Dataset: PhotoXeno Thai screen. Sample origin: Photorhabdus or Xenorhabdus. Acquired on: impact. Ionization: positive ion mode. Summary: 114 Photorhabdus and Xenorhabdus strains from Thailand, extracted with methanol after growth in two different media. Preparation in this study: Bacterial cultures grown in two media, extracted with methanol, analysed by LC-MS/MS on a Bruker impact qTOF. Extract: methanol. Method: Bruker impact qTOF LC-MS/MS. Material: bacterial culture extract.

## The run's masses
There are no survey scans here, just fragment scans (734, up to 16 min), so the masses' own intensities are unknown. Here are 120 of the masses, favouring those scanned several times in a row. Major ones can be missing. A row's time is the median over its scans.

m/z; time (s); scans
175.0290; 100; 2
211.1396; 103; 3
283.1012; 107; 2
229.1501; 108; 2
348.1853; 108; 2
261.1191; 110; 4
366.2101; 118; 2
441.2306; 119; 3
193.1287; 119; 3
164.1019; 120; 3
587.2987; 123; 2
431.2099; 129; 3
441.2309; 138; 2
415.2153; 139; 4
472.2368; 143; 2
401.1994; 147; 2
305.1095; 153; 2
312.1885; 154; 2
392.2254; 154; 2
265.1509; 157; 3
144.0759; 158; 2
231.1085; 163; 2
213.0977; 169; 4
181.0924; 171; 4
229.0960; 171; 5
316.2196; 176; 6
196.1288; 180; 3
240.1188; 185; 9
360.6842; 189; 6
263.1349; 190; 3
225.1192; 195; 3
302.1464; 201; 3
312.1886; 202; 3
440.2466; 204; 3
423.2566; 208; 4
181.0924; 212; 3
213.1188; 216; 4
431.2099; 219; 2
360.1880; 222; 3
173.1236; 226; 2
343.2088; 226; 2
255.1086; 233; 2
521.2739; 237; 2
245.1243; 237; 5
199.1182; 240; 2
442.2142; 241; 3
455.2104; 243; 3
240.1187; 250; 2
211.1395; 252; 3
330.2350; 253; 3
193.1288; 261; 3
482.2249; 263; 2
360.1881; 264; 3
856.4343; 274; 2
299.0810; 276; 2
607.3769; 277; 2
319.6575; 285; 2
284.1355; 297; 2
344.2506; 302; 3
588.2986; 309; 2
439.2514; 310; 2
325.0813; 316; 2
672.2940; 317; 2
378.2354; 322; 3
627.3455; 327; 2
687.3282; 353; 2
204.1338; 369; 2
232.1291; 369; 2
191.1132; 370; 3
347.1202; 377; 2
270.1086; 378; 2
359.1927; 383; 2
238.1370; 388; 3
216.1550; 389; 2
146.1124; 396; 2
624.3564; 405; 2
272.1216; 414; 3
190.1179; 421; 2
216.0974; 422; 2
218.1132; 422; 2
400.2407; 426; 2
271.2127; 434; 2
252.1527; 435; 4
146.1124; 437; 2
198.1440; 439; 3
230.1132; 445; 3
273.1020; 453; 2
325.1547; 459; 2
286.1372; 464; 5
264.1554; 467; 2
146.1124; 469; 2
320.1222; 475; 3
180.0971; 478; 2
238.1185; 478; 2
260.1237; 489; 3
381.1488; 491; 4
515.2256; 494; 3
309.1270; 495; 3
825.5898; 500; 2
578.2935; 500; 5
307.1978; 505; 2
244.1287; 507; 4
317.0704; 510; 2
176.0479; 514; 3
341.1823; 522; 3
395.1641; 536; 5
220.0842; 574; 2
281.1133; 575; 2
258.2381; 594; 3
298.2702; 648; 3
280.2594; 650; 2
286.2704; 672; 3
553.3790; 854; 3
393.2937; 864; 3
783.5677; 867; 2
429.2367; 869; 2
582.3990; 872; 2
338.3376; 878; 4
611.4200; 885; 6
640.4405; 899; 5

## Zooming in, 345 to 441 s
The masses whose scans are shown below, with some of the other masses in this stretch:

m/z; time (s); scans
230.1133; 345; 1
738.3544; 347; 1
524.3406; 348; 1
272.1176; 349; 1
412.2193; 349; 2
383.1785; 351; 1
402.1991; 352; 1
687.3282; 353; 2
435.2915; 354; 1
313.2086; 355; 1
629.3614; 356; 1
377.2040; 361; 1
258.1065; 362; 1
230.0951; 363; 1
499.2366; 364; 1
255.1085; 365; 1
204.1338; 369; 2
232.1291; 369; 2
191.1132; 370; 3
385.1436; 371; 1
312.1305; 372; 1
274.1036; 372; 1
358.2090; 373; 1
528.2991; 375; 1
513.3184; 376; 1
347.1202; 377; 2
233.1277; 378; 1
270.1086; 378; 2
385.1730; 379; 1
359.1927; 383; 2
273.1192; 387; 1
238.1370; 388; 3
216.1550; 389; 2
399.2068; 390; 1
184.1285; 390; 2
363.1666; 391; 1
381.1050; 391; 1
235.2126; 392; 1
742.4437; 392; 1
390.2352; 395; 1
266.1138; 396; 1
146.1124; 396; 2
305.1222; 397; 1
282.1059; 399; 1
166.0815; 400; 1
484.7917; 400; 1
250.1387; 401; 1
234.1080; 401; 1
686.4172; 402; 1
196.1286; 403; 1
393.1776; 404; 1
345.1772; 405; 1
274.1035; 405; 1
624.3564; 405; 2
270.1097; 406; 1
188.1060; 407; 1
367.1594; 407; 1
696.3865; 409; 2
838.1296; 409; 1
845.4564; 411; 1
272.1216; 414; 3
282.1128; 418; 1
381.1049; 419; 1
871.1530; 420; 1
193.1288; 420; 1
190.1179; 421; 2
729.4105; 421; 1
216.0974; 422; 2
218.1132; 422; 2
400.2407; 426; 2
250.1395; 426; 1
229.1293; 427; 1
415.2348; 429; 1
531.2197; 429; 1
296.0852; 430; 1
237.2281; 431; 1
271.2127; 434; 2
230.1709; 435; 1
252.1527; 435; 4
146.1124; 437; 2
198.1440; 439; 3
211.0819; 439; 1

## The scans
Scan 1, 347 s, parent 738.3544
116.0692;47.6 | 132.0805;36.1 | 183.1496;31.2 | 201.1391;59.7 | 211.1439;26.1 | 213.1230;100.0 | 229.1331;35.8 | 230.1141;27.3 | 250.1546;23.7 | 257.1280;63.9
By mass alone: 116.0692 C5H10NO2+.

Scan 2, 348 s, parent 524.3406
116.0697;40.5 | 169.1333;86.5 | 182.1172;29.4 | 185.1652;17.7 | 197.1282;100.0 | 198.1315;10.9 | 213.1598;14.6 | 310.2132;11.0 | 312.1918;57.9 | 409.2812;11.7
Tentatively CC(C)CC(NC(=O)C(N)C(C)C)C(=O)N1CCCC1C(=O)NC(C(=O)N1CCCC1C(=O)O)C(C)C or a related isomer (C26H45N5O6, [M+H]+). Estimated probability 0.52. Class: Polypeptides.
Possible structures for C26H45N5O6 [M+H]+ (probability):
CC(C)CC(NC(=O)C(N)C(C)C)C(=O)N1CCCC1C(=O)NC(C(=O)N1CCCC1C(=O)O)C(C)C 26%
CCC(C)C(NC(=O)C(N)C(C)C)C(=O)N1CCCC1C(=O)NC(C(=O)N1CCCC1C(=O)O)C(C)C (in silico) 5%
something else 69%
Peak formulas, by exact mass:
312.1918: C15H26N3O4+
310.2132: C16H28N3O3+
213.1598: C11H21N2O2+
197.1282: C10H17N2O2+
185.1652: C10H21N2O+
182.1172: C10H16NO2+
169.1333: C9H17N2O+
116.0697: C5H10NO2+

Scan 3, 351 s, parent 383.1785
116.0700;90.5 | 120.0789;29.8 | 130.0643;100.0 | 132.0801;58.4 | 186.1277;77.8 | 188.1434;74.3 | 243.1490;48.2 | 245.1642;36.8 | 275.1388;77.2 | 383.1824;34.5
By mass alone: 116.0700 C5H10NO2+. Formula candidates: C18H27N2O7+, score 0.17.

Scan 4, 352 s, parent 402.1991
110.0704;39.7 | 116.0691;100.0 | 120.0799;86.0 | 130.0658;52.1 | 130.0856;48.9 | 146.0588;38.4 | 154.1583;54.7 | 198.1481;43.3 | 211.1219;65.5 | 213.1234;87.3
By mass alone: 154.1583 C10H20N+, 116.0691 C5H10NO2+. Formula candidates: C21H28N3O5+, score 0.32.

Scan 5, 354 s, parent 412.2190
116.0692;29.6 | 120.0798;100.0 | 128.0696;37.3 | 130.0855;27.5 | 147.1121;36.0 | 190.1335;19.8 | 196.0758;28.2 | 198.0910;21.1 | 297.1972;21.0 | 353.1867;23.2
Likely formula C23H29N3O4 ([M+H]+, ion C23H30N3O4+). Estimated probability 0.92. Class: Carboxylic acids and derivatives.
Peak formulas, by exact mass:
353.1867: C21H25N2O3+ (loss of C2H5NO)
297.1972: C19H25N2O+
198.0910: C13H12NO+
196.0758: C13H10NO+
190.1335: C11H16N3+
147.1121: C6H15N2O2+
130.0855: C6H12NO2+
128.0696: C6H10NO2+
116.0692: C5H10NO2+

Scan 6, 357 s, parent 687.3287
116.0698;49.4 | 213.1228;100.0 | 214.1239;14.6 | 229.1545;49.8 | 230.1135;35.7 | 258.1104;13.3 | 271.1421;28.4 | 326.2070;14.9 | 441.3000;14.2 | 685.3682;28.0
By mass alone: 116.0698 C5H10NO2+.

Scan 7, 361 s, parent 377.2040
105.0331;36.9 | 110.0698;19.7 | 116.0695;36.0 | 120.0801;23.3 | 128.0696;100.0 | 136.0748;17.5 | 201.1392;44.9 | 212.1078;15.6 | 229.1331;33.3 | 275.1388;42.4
By mass alone: 116.0695 C5H10NO2+. Formula candidates: C20H29N2O5+, score 0.29.

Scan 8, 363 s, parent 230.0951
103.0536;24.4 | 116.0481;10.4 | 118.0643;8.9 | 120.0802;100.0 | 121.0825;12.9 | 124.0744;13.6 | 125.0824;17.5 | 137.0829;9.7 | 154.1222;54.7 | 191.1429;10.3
Formula candidates: C9H16N3O2S+, score 0.23.

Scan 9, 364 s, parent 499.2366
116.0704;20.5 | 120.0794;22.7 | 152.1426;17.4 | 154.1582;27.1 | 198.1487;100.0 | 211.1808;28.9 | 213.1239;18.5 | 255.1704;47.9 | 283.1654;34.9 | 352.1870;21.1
By mass alone: 154.1582 C10H20N+, 116.0704 C5H10NO2+.

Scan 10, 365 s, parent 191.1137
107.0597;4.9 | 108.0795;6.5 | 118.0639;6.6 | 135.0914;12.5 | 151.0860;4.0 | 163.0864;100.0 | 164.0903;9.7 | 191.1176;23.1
Likely formula C11H14N2O ([M+H]+, ion C11H15N2O+). Estimated probability 0.74.
Peak formulas, by exact mass:
191.1176: precursor
163.0864: C9H11N2O+ (loss of C2H4)
151.0860: C8H11N2O+ (loss of C3H4)
135.0914: C8H11N2+ (loss of C3H4O)
118.0639: C8H8N+ (loss of C3H7NO)
108.0795: C7H10N+ (loss of C4H5NO)
107.0597: C6H7N2+ (loss of C5H8O)

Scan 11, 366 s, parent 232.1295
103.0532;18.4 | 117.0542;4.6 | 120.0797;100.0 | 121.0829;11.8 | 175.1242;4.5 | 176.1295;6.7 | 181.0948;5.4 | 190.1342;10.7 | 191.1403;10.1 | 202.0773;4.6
Formula candidates: C14H18NO2+, score 0.11.

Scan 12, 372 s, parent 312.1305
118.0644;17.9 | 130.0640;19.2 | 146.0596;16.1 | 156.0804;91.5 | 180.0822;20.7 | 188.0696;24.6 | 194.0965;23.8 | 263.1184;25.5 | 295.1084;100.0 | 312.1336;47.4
The ion is C17H18N3O3+. Estimated probability 0.99.
Peak formulas, by exact mass:
312.1336: precursor
295.1084: C17H15N2O3+ (loss of NH3)
194.0965: C14H12N+
188.0696: C11H10NO2+
156.0804: C11H10N+
146.0596: C9H8NO+
130.0640: C9H8N+
118.0644: C8H8N+

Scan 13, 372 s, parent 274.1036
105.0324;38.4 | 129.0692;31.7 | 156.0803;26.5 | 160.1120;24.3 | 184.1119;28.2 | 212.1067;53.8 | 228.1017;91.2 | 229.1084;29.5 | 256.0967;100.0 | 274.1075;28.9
Best formula C15H15NO4 as [M+H]+; not identified further.
Peak formulas, by exact mass:
274.1075: precursor
256.0967: C15H14NO3+ (loss of H2O)
228.1017: C14H14NO2+ (loss of CH2O2)
212.1067: C14H14NO+ (loss of CH2O3)
184.1119: C13H14N+ (loss of C2H2O4)
160.1120: C11H14N+
156.0803: C11H10N+
129.0692: C10H9+
105.0324: C7H5O+

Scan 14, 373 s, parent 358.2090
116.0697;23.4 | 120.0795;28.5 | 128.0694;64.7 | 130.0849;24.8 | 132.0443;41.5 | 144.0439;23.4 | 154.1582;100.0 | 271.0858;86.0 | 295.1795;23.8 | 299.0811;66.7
By mass alone: 154.1582 C10H20N+, 116.0697 C5H10NO2+.

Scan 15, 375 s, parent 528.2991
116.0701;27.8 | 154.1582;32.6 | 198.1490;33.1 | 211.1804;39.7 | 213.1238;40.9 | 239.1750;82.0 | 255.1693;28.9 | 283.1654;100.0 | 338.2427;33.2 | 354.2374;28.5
By mass alone: 154.1582 C10H20N+, 116.0701 C5H10NO2+.

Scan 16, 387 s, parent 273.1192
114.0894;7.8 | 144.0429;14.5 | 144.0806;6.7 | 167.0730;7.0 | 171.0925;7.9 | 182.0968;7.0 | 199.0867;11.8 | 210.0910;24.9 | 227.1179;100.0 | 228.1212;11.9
Likely formula C15H16N2O3 ([M+H]+, ion C15H17N2O3+). Estimated probability 0.94.
Peak formulas, by exact mass:
227.1179: C14H15N2O+ (loss of CH2O2)
210.0910: C14H12NO+ (loss of CH5NO2)
199.0867: C12H11N2O+ (loss of C3H6O2)
182.0968: C13H12N+ (loss of C2H5NO3)
171.0925: C11H11N2+
144.0806: C10H10N+
144.0429: C9H6NO+
114.0894: C6H12NO+

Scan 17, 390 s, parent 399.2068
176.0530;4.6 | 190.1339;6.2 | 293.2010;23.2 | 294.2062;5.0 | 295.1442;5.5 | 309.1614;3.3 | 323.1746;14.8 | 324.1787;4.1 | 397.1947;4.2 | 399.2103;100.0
Formula candidates: C23H31N2O2S+, score 0.22.

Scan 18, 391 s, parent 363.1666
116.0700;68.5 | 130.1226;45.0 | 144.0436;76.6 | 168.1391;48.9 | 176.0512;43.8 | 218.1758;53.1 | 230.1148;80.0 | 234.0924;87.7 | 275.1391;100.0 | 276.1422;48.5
By mass alone: 168.1391 C10H18NO+, 116.0700 C5H10NO2+.

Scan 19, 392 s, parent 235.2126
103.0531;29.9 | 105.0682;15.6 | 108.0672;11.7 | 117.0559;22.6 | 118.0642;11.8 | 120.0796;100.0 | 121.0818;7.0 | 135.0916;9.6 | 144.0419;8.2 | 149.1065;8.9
Formula candidates: C15H27N2+, score 0.17.

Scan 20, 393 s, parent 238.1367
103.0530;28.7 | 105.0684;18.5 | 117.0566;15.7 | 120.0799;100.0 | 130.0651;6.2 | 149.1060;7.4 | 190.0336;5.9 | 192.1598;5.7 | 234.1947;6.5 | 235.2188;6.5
Formula candidates: C12H20N3S+, score 0.19.

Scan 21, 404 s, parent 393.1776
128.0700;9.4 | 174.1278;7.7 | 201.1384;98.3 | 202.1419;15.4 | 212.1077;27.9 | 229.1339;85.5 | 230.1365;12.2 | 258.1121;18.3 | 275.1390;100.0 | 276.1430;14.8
Best ion formula, uncertain: C23H25N2O4+. Estimated probability 0.65.
Peak formulas, by exact mass:
258.1121: C15H16NO3+
229.1339: C14H17N2O+
212.1077: C14H14NO+
201.1384: C13H17N2+
174.1278: C12H16N+
128.0700: C6H10NO2+

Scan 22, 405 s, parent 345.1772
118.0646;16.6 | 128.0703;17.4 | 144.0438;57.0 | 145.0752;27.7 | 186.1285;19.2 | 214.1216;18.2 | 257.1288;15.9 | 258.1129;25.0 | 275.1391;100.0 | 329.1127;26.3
Likely calcium adduct ion: CaC15H31NO5+. Estimated probability 0.56.

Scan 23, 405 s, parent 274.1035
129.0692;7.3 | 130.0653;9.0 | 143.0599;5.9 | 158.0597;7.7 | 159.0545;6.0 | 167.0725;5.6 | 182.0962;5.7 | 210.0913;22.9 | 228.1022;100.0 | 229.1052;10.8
Best ion formula, uncertain: C15H16NO4+. Estimated probability 0.60.
Peak formulas, by exact mass:
228.1022: C14H14NO2+ (loss of CH2O2)
210.0913: C14H12NO+ (loss of CH2O2 + H2O)
182.0962: C13H12N+ (loss of C2H4O4)
158.0597: C10H8NO+
130.0653: C9H8N+
129.0692: C10H9+

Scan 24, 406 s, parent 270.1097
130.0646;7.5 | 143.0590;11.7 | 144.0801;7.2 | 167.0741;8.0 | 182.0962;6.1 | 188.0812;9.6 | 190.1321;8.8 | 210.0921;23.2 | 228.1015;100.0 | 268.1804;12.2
Likely calcium adduct ion: CaC10H23O4Na+. Estimated probability 0.58.

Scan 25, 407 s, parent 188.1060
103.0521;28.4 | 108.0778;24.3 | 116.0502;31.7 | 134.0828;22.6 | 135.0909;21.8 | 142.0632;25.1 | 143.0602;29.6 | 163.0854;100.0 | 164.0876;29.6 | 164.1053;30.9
Best ion formula, uncertain: C12H14NO+. Much of the strong signal is not assigned to this ion.

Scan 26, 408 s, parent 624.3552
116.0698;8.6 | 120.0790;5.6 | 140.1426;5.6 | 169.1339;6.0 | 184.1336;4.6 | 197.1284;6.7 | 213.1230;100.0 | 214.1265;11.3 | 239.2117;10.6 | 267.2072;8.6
By mass alone: 140.1426 C9H18N+, 116.0698 C5H10NO2+.

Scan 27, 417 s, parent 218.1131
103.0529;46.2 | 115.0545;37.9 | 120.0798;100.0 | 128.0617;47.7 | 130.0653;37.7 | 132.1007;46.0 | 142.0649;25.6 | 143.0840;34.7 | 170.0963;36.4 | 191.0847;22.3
Not annotated.

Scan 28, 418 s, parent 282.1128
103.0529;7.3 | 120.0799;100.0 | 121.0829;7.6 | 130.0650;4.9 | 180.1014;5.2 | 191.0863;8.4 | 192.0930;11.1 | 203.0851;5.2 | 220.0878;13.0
Likely calcium adduct ion: CaC13H22O4+. Estimated probability 0.56.

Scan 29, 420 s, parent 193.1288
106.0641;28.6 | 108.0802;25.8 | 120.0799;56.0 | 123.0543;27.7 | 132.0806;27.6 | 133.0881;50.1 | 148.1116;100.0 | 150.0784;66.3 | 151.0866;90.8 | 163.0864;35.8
Unknown.

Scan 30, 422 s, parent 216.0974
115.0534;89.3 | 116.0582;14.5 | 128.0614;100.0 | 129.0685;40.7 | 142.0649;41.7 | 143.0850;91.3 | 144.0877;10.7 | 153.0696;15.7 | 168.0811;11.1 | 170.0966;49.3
Likely formula C13H13NO2 ([M+H]+, ion C13H14NO2+). Estimated probability 0.78.
Peak formulas, by exact mass:
170.0966: C12H12N+ (loss of CH2O2)
168.0811: C12H10N+ (loss of CH4O2)
153.0696: C12H9+ (loss of CH5NO2)
143.0850: C11H11+ (loss of C2H3NO2)
142.0649: C10H8N+ (loss of C3H6O2)
129.0685: C10H9+ (loss of C3H5NO2)
115.0534: C9H7+

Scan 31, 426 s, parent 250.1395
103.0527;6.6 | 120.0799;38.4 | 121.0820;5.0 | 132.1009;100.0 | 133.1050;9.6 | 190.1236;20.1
Formula candidates: C14H20NO3+, score 0.41.

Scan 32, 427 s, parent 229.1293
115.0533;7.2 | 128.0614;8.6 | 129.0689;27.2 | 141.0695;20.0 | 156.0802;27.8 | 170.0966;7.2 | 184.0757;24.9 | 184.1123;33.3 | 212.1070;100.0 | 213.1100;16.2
Formula candidates: C14H17N2O+, score 0.27.

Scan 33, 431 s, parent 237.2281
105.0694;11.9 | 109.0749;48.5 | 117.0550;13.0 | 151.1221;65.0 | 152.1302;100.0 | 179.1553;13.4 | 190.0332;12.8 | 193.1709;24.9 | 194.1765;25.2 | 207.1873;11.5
Formula candidates: C15H29N2+, score 0.30.

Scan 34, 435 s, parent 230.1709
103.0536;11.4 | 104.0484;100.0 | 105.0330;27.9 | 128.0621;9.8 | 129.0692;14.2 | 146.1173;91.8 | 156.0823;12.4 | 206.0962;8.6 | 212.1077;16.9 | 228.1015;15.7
Best ion formula, uncertain: C12H24NO3+. This scan alone may not settle the call. Estimated probability 0.76.
Peak formulas, by exact mass:
146.1173: C7H16NO2+ (loss of C5H8O)
105.0330: C7H5O+
104.0484: C7H6N+
103.0536: C8H7+

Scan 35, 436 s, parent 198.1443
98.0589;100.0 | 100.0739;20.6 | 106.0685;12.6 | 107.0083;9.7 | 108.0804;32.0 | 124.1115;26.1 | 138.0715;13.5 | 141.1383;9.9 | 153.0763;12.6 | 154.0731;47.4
No annotation.

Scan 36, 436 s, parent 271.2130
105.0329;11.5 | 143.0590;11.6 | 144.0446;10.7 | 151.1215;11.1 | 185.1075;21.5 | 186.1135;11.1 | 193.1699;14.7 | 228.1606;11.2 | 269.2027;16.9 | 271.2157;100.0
Formula candidates: C18H27N2+, score 0.17.

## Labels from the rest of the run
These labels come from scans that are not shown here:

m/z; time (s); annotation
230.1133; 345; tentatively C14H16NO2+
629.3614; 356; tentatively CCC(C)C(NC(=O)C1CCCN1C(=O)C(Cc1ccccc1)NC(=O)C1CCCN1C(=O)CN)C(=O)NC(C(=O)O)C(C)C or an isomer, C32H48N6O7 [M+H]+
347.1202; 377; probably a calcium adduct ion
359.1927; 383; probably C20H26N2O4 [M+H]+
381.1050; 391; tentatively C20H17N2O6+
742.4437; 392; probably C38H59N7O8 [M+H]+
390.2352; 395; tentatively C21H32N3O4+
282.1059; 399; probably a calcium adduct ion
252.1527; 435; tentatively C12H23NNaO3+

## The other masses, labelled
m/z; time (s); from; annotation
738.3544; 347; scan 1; unlabelled
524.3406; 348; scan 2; tentatively CC(C)CC(NC(=O)C(N)C(C)C)C(=O)N1CCCC1C(=O)NC(C(=O)N1CCCC1C(=O)O)C(C)C or an isomer, C26H45N5O6 [M+H]+
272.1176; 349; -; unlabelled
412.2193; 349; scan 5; probably C23H29N3O4 [M+H]+
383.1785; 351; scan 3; unlabelled
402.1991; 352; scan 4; unlabelled
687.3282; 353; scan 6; unlabelled
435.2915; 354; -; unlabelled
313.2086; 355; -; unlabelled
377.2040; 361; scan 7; unlabelled
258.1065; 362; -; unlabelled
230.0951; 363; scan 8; unlabelled
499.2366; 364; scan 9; unlabelled
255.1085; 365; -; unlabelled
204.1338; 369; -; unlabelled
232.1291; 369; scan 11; unlabelled
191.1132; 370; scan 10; probably C11H14N2O [M+H]+
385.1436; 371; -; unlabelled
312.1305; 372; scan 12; C17H18N3O3+
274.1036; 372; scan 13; probably C15H15NO4 [M+H]+
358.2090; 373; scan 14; unlabelled
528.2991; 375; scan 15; unlabelled
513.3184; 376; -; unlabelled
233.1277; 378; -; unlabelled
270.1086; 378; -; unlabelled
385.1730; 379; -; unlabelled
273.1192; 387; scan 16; probably C15H16N2O3 [M+H]+
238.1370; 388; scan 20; unlabelled
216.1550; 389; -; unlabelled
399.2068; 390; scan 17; unlabelled
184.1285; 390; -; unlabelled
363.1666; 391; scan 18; unlabelled
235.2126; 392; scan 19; unlabelled
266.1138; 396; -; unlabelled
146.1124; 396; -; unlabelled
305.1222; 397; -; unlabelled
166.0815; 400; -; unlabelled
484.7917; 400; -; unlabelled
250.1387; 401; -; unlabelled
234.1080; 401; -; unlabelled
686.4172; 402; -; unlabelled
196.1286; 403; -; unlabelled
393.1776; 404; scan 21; tentatively C23H25N2O4+
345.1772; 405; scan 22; probably a calcium adduct ion
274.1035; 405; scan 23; tentatively C15H16NO4+
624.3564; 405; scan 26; unlabelled
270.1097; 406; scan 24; probably a calcium adduct ion
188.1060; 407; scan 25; tentatively C12H14NO+ (the spectrum may be mixed)
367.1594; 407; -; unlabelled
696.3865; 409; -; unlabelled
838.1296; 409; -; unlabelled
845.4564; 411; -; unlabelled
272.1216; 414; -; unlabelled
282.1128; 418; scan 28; probably a calcium adduct ion
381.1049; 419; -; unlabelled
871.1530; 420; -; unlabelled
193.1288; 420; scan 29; unlabelled
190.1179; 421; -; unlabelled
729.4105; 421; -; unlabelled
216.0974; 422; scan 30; probably C13H13NO2 [M+H]+
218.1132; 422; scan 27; unlabelled
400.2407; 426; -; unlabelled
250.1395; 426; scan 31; unlabelled
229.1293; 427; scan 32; unlabelled
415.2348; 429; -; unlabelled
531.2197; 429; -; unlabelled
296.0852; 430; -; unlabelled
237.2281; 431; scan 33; unlabelled
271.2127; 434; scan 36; unlabelled
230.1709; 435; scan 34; tentatively C12H24NO3+
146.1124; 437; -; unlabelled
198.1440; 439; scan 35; unlabelled
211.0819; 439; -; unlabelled